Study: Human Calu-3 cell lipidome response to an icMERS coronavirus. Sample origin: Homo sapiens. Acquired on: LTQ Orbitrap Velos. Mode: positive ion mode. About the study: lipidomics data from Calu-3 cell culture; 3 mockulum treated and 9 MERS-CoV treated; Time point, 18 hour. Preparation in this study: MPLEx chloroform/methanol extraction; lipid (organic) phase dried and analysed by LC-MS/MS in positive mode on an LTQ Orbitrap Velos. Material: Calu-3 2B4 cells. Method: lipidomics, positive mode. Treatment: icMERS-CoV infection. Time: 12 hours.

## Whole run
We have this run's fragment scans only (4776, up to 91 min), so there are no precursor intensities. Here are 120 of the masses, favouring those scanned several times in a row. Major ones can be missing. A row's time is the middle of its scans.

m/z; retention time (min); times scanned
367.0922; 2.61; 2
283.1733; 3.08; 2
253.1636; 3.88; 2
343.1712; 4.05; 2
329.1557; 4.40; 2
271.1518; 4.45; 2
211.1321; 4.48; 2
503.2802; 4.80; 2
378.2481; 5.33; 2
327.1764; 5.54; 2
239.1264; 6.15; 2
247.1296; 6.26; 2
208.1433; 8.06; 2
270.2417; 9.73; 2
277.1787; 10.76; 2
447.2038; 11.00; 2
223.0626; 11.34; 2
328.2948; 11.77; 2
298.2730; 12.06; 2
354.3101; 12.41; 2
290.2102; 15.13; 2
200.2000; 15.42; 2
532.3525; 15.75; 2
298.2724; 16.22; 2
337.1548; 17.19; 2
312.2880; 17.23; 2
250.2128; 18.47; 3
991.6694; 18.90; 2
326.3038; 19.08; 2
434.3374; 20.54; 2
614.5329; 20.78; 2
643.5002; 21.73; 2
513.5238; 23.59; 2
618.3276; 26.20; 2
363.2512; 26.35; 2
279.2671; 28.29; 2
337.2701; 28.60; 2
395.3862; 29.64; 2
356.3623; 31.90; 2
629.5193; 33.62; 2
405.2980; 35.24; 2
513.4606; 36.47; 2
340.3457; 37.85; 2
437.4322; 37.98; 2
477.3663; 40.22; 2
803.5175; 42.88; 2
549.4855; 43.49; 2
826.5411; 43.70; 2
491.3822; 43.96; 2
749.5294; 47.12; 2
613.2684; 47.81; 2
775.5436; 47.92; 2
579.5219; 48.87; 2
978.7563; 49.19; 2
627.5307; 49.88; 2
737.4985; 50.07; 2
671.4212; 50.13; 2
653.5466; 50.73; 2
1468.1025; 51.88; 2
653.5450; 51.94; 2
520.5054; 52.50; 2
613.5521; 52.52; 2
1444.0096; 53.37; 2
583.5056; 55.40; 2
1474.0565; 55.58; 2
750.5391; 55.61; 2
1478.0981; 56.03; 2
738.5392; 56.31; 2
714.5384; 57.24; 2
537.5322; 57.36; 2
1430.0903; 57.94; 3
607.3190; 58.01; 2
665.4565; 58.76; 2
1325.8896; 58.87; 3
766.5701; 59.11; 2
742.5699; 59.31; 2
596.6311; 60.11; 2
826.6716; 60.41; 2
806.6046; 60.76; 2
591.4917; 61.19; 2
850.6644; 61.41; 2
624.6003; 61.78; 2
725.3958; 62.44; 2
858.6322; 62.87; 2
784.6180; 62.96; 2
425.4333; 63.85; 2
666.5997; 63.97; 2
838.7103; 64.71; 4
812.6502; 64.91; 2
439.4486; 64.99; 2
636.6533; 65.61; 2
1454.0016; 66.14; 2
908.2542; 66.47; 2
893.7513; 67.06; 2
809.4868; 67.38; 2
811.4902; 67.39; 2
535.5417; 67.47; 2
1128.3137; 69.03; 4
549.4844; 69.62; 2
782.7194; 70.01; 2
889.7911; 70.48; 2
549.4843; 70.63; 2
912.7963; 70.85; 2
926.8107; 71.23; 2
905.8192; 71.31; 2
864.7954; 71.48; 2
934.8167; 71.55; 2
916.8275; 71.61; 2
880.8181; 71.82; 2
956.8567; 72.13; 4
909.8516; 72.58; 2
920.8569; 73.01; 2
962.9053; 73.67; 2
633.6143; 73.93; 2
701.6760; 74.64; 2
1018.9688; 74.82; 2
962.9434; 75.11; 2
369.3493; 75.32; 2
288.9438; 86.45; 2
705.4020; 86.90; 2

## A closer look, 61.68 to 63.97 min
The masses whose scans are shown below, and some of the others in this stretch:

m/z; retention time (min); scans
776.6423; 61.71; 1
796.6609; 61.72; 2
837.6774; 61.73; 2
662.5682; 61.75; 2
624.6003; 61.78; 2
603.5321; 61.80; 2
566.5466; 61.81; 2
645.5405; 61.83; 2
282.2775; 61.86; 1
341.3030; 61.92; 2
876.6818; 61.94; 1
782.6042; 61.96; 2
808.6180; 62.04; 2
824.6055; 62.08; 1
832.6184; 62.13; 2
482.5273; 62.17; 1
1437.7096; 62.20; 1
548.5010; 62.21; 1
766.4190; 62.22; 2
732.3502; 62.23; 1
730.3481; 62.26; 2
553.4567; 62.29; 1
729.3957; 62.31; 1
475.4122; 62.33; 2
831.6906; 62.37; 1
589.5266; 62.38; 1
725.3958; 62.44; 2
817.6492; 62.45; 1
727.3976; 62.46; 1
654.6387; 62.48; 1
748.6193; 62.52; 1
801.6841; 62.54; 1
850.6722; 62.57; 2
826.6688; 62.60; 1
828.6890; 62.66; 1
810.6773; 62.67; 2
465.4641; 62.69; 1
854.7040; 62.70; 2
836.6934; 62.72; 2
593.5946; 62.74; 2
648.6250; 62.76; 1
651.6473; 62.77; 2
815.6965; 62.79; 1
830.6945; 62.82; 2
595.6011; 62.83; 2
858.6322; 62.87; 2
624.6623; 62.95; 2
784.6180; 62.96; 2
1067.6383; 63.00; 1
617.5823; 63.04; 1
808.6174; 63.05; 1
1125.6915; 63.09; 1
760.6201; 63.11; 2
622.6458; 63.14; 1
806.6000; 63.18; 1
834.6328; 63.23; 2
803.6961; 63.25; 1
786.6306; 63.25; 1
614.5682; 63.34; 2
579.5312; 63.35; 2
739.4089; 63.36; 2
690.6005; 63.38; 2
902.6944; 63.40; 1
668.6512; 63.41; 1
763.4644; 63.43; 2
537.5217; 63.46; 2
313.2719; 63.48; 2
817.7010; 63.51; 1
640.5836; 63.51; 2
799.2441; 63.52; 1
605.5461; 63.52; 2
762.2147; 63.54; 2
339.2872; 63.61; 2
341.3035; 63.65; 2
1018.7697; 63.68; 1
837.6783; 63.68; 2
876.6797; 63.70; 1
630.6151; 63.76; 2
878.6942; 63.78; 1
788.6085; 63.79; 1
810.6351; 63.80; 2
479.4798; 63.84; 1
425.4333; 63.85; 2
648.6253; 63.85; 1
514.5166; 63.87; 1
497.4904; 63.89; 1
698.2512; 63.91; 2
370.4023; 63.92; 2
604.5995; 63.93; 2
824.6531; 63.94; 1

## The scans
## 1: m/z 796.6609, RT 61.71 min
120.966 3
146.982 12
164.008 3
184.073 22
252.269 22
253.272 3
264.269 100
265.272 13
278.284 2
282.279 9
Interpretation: hexosylceramide; HexCer 18:1;O2/23:1; C47H89NO8; [M+H]+.
Assigned peaks: 252.269: C17H34N+; 264.269: C18H34N+; 282.279: C18H36NO+

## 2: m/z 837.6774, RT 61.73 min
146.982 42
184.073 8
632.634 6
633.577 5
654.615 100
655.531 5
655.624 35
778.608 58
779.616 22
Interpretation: Likely formula C47H95N2O6P ([M+Na]+, ion C47H95N2NaO6P+). (p = 0.99).
Assigned peaks: 146.982: C2H5NaO4P+; 778.608: C44H86NNaO6P+ (loss of C3H9N)

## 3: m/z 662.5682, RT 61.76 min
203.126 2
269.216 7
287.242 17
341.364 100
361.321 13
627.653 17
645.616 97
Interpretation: The ion is C41H76NO5+. This scan alone may not settle the call. Some main peaks are unassigned, so the spectrum may be mixed.

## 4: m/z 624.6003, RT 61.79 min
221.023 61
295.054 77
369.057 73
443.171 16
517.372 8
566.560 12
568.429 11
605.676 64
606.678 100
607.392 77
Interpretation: Reads as siloxane background ion. This scan alone may not settle the call. (p = 0.93)

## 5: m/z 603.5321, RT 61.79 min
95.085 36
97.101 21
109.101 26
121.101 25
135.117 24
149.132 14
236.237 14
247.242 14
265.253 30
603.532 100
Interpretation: Likely formula C39H72O5 ([M+H-H2O]+, ion C39H71O4+). (p = 0.95). Likely class: Glycerolipids.
Assigned peaks: 95.085: C7H11+; 97.101: C7H13+; 109.101: C8H13+; 121.101: C9H13+; 135.117: C10H15+; 149.132: C11H17+; 247.242: C18H31+; 265.253: C18H33O+; 603.532: precursor

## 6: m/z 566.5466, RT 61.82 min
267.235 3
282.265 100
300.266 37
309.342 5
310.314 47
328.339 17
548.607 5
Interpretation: The ion is C36H72NO3+. This scan alone may not settle the call. Some main peaks are unassigned, so the spectrum may be mixed.

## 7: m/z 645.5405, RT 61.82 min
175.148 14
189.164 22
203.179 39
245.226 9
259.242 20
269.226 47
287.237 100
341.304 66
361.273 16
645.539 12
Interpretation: Likely formula C41H72O5 ([M+H]+, ion C41H73O5+). (p = 1.00). Likely class: Glycerolipids.
Assigned peaks: 175.148: C13H19+; 189.164: C14H21+; 203.179: C15H23+; 245.226: C18H29+; 259.242: C19H31+; 269.226: C20H29+; 287.237: C20H31O+; 341.304: C21H41O3+; 361.273: C23H37O3+; 645.539: precursor

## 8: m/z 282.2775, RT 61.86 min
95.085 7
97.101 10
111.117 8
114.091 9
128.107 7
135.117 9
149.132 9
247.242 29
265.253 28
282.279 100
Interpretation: The ion is C18H36NO+. (p = 1.00).
Assigned peaks: 95.085: C7H11+ (loss of C11H25NO); 97.101: C7H13+ (loss of C11H23NO); 111.117: C8H15+ (loss of C10H21NO); 114.091: C6H12NO+ (loss of C12H24); 128.107: C7H14NO+ (loss of C11H22); 135.117: C10H15+; 149.132: C11H17+; 247.242: C18H31+ (loss of H2O + NH3); 265.253: C18H33O+ (loss of NH3); 282.279: precursor

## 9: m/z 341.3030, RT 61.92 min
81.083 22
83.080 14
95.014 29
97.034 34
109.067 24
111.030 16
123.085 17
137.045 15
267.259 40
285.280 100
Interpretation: The ion is C21H41O3+. Some main peaks are unassigned, so the spectrum may be mixed.

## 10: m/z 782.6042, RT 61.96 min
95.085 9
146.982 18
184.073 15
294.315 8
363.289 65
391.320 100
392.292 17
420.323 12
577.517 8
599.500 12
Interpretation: The ion is C45H85NO7P+. (p = 0.97). Likely class: Glycerophospholipids.
Assigned peaks: 95.085: C7H11+; 184.073: C5H15NO4P+; 294.315: C20H40N+; 363.289: C23H39O3+; 391.320: C25H43O3+; 392.292: C20H43NO4P+; 420.323: C22H47NO4P+; 577.517: C37H69O4+; 599.500: C39H67O4+

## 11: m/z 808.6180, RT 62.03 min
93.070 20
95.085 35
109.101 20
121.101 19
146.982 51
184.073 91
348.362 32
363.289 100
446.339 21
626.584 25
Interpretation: The ion is C47H87NO7P+. (p = 0.98). Likely class: Glycerophospholipids.
Assigned peaks: 93.070: C7H9+; 95.085: C7H11+; 109.101: C8H13+; 121.101: C9H13+; 184.073: C5H15NO4P+; 348.362: C24H46N+; 363.289: C23H39O3+; 446.339: C24H49NO4P+

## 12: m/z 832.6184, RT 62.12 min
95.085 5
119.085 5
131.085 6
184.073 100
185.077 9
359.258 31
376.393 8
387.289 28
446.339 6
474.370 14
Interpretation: Best ion formula, uncertain: C49H87NO7P+. (p = 0.59).
Assigned peaks: 95.085: C7H11+; 119.085: C9H11+; 131.085: C10H11+; 184.073: C5H15NO4P+; 359.258: C23H35O3+; 376.393: C26H50N+; 387.289: C25H39O3+; 446.339: C24H49NO4P+; 474.370: C26H53NO4P+

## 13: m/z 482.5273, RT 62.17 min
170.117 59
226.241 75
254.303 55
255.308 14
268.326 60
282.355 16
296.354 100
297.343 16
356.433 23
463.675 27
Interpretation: The ion is C32H68NO+. This scan alone may not settle the call. Some main peaks are unassigned, so the spectrum may be mixed.

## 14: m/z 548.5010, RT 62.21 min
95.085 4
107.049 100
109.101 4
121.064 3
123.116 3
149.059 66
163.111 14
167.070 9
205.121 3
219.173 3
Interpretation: [M+NH4]+ of C35H62O3; probably Irganox 1076, CCCCCCCCCCCCCCCCCCOC(=O)CCc1cc(C(C)(C)C)c(O)c(C(C)(C)C)c1 or a near isomer. (p = 0.80). Likely class: Fatty Acyls.
Assigned peaks: 107.049: C7H7O+; 109.101: C8H13+; 149.059: C9H9O2+; 163.111: C11H15O+; 167.070: C9H11O3+

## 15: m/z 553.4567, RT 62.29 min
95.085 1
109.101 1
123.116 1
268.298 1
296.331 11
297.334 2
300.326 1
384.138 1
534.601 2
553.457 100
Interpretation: Appears at about the same time as scan 14, and together they fit one molecule, C35H62O3, as [M+NH4]+ there and [M+Na]+ here. The ion is then C35H62NaO3+.

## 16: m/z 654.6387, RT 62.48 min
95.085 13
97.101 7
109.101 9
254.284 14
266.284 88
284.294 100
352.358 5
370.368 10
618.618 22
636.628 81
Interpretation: Likely formula C41H83NO4 ([M+H]+, ion C41H84NO4+). (p = 0.99). Likely class: Sphingolipids.
Assigned peaks: 95.085: C7H11+; 97.101: C7H13+; 109.101: C8H13+; 254.284: C17H36N+; 266.284: C18H36N+; 284.294: C18H38NO+; 352.358: C23H46NO+; 370.368: C23H48NO2+; 618.618: C41H80NO2+ (loss of 2 H2O); 636.628: C41H82NO3+ (loss of H2O)

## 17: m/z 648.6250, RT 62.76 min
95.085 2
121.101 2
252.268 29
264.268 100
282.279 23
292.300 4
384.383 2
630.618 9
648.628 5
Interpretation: Level 3: Cer 18:1;O2/24:1 | C42H81NO3 | [M+H]+.
Assigned peaks: 252.268: C17H34N+; 264.268: C18H34N+; 282.279: C18H36NO+; 630.618: C42H80NO2+ (loss of H2O); 648.628: precursor

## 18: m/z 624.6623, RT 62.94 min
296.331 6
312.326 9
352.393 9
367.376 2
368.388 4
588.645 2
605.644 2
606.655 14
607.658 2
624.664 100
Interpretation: Likely formula C41H85NO2 ([M+H]+, ion C41H86NO2+). (p = 0.72).
Assigned peaks: 296.331: C20H42N+; 312.326: C20H42NO+; 352.393: C24H50N+; 368.388: C24H50NO+; 588.645: C41H82N+ (loss of 2 H2O); 606.655: C41H84NO+ (loss of H2O); 624.664: precursor

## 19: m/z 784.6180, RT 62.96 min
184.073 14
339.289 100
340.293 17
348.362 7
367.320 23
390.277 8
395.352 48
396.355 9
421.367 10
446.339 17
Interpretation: [M+H]+ of PE O-40:3, C45H86NO7P. (p = 0.99).
Assigned peaks: 184.073: C5H15NO4P+; 339.289: C21H39O3+; 348.362: C24H46N+; 367.320: C23H43O3+; 395.352: C25H47O3+; 421.367: C27H49O3+; 446.339: C24H49NO4P+

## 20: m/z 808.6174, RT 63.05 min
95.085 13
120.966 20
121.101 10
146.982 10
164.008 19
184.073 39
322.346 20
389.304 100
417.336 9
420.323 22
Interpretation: The ion is C47H87NO7P+. (p = 1.00). Likely class: Glycerophospholipids.
Assigned peaks: 95.085: C7H11+; 121.101: C9H13+; 184.073: C5H15NO4P+; 322.346: C22H44N+; 389.304: C25H41O3+; 417.336: C27H45O3+; 420.323: C22H47NO4P+

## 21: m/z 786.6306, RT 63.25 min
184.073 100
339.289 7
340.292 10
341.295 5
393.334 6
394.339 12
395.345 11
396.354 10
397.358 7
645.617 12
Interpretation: The ion is C45H89NO7P+. (p = 0.97). Likely class: Glycerophospholipids.
Assigned peaks: 184.073: C5H15NO4P+; 339.289: C21H39O3+; 393.334: C25H45O3+; 645.617: C43H81O3+ (loss of C2H8NO4P)

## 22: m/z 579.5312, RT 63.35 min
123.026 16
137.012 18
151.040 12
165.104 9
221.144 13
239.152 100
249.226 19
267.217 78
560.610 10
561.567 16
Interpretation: The ion is C37H71O4+. This scan alone may not settle the call.

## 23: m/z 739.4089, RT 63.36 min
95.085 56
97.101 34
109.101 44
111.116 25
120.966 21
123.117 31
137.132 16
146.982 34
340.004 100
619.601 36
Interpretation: Fragments with one fitting formula: 137.132 C10H17+, 123.117 C9H15+, 111.116 C8H15+, 109.101 C8H13+, 97.101 C7H13+, 95.085 C7H11+. No formula scored well. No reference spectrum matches.

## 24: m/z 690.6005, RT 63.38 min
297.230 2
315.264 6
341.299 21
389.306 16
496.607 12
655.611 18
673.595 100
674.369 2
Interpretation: The ion is C43H80NO5+. This scan alone may not settle the call.

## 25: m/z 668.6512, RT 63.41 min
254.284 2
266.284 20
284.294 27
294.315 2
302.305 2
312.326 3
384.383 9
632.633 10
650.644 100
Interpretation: Likely formula C42H85NO4 ([M+H]+, ion C42H86NO4+). (p = 1.00). Likely class: Sphingolipids.
Assigned peaks: 266.284: C18H36N+; 284.294: C18H38NO+; 384.383: C24H50NO2+; 632.633: C42H82NO2+ (loss of 2 H2O); 650.644: C42H84NO3+ (loss of H2O)

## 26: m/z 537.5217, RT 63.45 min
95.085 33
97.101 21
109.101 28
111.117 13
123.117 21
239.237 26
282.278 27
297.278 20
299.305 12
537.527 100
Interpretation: Fragments with one fitting formula: 123.117 C9H15+, 111.117 C8H15+, 109.101 C8H13+, 97.101 C7H13+, 95.085 C7H11+. No formula scored well. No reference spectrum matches.

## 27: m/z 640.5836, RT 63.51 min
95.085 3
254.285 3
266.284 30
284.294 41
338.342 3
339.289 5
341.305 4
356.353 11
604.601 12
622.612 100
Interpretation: The ion is C39H78NO5+. Some main peaks are unassigned, so the spectrum may be mixed.

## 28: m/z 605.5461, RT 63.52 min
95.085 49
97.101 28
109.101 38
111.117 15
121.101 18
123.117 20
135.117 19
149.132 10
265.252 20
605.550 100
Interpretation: Likely formula C39H74O5 ([M+H-H2O]+, ion C39H73O4+). (p = 0.95). Likely class: Glycerolipids.
Assigned peaks: 95.085: C7H11+; 97.101: C7H13+; 109.101: C8H13+; 111.117: C8H15+; 121.101: C9H13+; 123.117: C9H15+; 135.117: C10H15+; 149.132: C11H17+; 265.252: C18H33O+; 605.550: precursor

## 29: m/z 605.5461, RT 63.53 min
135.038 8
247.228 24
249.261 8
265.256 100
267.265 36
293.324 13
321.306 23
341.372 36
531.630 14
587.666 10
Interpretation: The ion is C39H73O4+. This scan alone may not settle the call.

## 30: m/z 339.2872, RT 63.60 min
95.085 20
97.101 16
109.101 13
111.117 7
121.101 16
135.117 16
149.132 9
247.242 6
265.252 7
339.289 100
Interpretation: Likely formula C21H40O4 ([M+H-H2O]+, ion C21H39O3+). (p = 0.84).
Assigned peaks: 95.085: C7H11+; 97.101: C7H13+; 109.101: C8H13+; 111.117: C8H15+; 121.101: C9H13+; 135.117: C10H15+; 149.132: C11H17+ (loss of C10H22O3); 247.242: C18H31+ (loss of C3H8O3); 265.252: C18H33O+ (loss of C3H6O2); 339.289: precursor

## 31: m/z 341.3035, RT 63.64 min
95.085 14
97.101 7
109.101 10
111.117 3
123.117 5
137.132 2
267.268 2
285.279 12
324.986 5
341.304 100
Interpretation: The ion is C21H41O3+. (p = 0.98). Likely class: Glycerolipids. This scan alone may not settle the call.
Assigned peaks: 95.085: C7H11+; 97.101: C7H13+; 109.101: C8H13+; 111.117: C8H15+; 123.117: C9H15+; 137.132: C10H17+; 267.268: C18H35O+ (loss of C3H6O2); 285.279: C18H37O2+ (loss of C3H4O); 341.304: precursor

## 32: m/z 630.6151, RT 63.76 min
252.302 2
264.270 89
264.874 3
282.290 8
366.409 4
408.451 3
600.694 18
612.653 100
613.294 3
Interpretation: ceramide; Cer 18:1;O2/24:1; C42H81NO3; [M+H-H2O]+.

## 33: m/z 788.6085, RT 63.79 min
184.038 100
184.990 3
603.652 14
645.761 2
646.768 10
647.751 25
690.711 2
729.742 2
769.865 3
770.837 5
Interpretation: Best ion formula, uncertain: C44H87NO8P+. This scan alone may not settle the call.

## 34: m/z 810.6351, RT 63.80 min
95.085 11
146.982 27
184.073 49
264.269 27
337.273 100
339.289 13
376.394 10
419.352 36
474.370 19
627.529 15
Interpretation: Best ion formula, uncertain: C47H89NO7P+. (p = 0.59).
Assigned peaks: 95.085: C7H11+; 184.073: C5H15NO4P+; 264.269: C18H34N+; 337.273: C21H37O3+; 339.289: C21H39O3+; 376.394: C26H50N+; 419.352: C27H47O3+; 474.370: C26H53NO4P+

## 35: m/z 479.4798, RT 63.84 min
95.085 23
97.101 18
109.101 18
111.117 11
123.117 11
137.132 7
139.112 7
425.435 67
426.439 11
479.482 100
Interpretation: Best ion formula, uncertain: C32H63O2+. (p = 0.58).
Assigned peaks: 95.085: C7H11+; 97.101: C7H13+; 109.101: C8H13+; 111.117: C8H15+; 123.117: C9H15+; 137.132: C10H17+; 139.112: C9H15O+; 425.435: C28H57O2+ (loss of C4H6); 479.482: precursor

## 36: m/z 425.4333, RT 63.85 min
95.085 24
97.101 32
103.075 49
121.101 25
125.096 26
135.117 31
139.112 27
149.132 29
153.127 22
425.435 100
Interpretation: The ion is C28H57O2+. (p = 0.98).
Assigned peaks: 95.085: C7H11+; 97.101: C7H13+; 103.075: C5H11O2+; 121.101: C9H13+; 125.096: C8H13O+; 135.117: C10H15+; 139.112: C9H15O+; 149.132: C11H17+; 153.127: C10H17O+; 425.435: precursor

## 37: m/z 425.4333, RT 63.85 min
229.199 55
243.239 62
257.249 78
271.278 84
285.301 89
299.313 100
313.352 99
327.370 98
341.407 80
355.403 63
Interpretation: Best ion formula, uncertain: C28H57O2+. Some main peaks are unassigned, so the spectrum may be mixed.

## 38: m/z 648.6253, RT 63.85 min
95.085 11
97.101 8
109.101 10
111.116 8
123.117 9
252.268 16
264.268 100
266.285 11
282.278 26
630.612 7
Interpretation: Level 3: Cer 18:1;O2/24:1 | C42H81NO3 | [M+H]+.
Assigned peaks: 95.085: C7H11+; 97.101: C7H13+; 109.101: C8H13+; 111.116: C8H15+; 123.117: C9H15+; 252.268: C17H34N+; 264.268: C18H34N+; 282.278: C18H36NO+

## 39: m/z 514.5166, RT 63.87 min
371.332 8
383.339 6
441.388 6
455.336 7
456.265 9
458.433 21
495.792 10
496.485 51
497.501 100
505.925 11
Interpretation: Best ion formula, uncertain: C32H68NO3+. This scan alone may not settle the call.

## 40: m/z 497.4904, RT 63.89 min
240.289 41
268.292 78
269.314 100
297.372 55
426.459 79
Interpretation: Best ion formula, uncertain: C32H65O3+. This scan alone may not settle the call.

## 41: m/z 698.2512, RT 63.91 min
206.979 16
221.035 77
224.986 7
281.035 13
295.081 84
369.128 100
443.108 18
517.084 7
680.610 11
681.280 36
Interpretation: Reads as siloxane background ion. This scan alone may not settle the call. (p = 0.93)

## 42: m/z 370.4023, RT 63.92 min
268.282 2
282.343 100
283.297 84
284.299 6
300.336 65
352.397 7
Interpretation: The ion is C24H52NO+. This scan alone may not settle the call.

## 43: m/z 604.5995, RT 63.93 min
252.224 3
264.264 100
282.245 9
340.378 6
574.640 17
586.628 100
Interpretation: The ion is C40H78NO2+. This scan alone may not settle the call. Some main peaks are unassigned, so the spectrum may be mixed.

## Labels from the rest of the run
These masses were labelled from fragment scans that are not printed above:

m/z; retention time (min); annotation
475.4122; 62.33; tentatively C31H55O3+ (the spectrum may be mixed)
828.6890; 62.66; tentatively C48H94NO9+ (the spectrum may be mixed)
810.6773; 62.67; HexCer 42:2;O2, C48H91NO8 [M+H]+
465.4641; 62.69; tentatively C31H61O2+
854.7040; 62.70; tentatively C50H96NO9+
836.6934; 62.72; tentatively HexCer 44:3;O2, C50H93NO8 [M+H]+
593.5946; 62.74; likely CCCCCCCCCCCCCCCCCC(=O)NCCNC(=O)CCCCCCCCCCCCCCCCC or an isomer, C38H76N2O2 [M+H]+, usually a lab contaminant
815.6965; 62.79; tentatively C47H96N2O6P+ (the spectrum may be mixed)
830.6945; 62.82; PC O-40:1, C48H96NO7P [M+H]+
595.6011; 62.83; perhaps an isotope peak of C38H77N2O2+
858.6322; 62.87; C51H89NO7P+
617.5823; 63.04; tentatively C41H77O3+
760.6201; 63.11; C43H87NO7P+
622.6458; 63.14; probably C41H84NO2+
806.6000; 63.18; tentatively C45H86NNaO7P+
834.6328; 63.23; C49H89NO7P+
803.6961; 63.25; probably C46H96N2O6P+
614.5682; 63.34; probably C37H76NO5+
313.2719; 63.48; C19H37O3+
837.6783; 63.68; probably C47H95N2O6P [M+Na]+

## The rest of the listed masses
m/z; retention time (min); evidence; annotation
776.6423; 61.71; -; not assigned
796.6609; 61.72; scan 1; HexCer 18:1;O2/23:1, C47H89NO8 [M+H]+
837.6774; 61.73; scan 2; probably C47H95N2O6P [M+Na]+
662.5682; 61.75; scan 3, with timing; probably [M+NH4]+ of the molecule that gives 645.5405 (C41H72O5)
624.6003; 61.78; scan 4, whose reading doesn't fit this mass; not assigned
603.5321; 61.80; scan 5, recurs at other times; probably C39H72O5 [M+H-H2O]+ (perhaps background, or a peak's tail)
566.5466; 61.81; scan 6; probably C36H72NO3+ (the spectrum may be mixed)
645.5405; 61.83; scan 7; probably C41H72O5 [M+H]+
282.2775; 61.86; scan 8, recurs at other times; C18H36NO+ (perhaps background, or a peak's tail)
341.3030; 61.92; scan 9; probably C21H41O3+ (the spectrum may be mixed)
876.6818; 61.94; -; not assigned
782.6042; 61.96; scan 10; C45H85NO7P+
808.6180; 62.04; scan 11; C47H87NO7P+
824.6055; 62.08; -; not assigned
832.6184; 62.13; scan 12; tentatively C49H87NO7P+
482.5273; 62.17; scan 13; probably C32H68NO+ (the spectrum may be mixed)
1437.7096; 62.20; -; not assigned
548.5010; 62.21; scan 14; likely Irganox 1076 or an isomer, C35H62O3 [M+NH4]+, usually a lab contaminant
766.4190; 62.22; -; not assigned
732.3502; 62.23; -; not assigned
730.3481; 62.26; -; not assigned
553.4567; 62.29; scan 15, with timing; probably [M+Na]+ of the molecule that gives 548.5010 (likely Irganox 1076 or an isomer), usually a lab contaminant
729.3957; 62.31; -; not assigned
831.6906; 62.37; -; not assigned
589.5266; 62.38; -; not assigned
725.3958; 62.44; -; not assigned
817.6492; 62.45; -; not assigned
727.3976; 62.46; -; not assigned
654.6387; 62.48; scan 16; probably C41H83NO4 [M+H]+
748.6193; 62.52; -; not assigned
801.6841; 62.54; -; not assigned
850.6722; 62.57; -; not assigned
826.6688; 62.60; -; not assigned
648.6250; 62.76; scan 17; Cer 18:1;O2/24:1, C42H81NO3 [M+H]+
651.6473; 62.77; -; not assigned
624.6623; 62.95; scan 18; probably C41H85NO2 [M+H]+
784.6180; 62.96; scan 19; PE O-40:3, C45H86NO7P [M+H]+
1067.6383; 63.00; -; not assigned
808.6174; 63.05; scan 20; C47H87NO7P+
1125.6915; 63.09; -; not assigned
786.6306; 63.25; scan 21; C45H89NO7P+
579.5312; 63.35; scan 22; probably C37H71O4+
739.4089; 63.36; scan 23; not assigned
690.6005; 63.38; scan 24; probably C43H80NO5+
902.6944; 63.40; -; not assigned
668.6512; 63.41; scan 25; probably C42H85NO4 [M+H]+
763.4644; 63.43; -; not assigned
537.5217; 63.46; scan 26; not assigned
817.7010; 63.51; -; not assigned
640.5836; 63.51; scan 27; probably C39H78NO5+ (the spectrum may be mixed)
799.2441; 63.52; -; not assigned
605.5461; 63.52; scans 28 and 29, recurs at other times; probably C39H74O5 [M+H-H2O]+ (perhaps background, or a peak's tail)
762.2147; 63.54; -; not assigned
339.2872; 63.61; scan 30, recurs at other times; probably C21H40O4 [M+H-H2O]+ (perhaps background, or a peak's tail)
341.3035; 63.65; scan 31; probably C21H41O3+
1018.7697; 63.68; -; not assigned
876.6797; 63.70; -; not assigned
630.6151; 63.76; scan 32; Cer 18:1;O2/24:1, C42H81NO3 [M+H-H2O]+
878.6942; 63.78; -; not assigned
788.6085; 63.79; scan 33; tentatively C44H87NO8P+
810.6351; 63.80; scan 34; tentatively C47H89NO7P+
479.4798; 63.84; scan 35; tentatively C32H63O2+
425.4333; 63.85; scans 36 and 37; C28H57O2+
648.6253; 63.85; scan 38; Cer 18:1;O2/24:1, C42H81NO3 [M+H]+
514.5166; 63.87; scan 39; tentatively C32H68NO3+
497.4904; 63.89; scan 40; tentatively C32H65O3+
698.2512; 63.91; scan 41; probably a siloxane background ion
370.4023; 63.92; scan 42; probably C24H52NO+
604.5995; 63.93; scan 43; probably C40H78NO2+ (the spectrum may be mixed)
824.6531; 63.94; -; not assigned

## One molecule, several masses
- At 61.83 min, 2 masses probably come from one molecule, C41H72O5: 645.5405 [M+H]+ and 662.5682 [M+NH4]+.
- At 62.21 min, 2 masses probably come from one molecule, likely Irganox 1076 or an isomer (C35H62O3), usually a lab contaminant: 548.5010 [M+NH4]+ and 553.4567 [M+Na]+.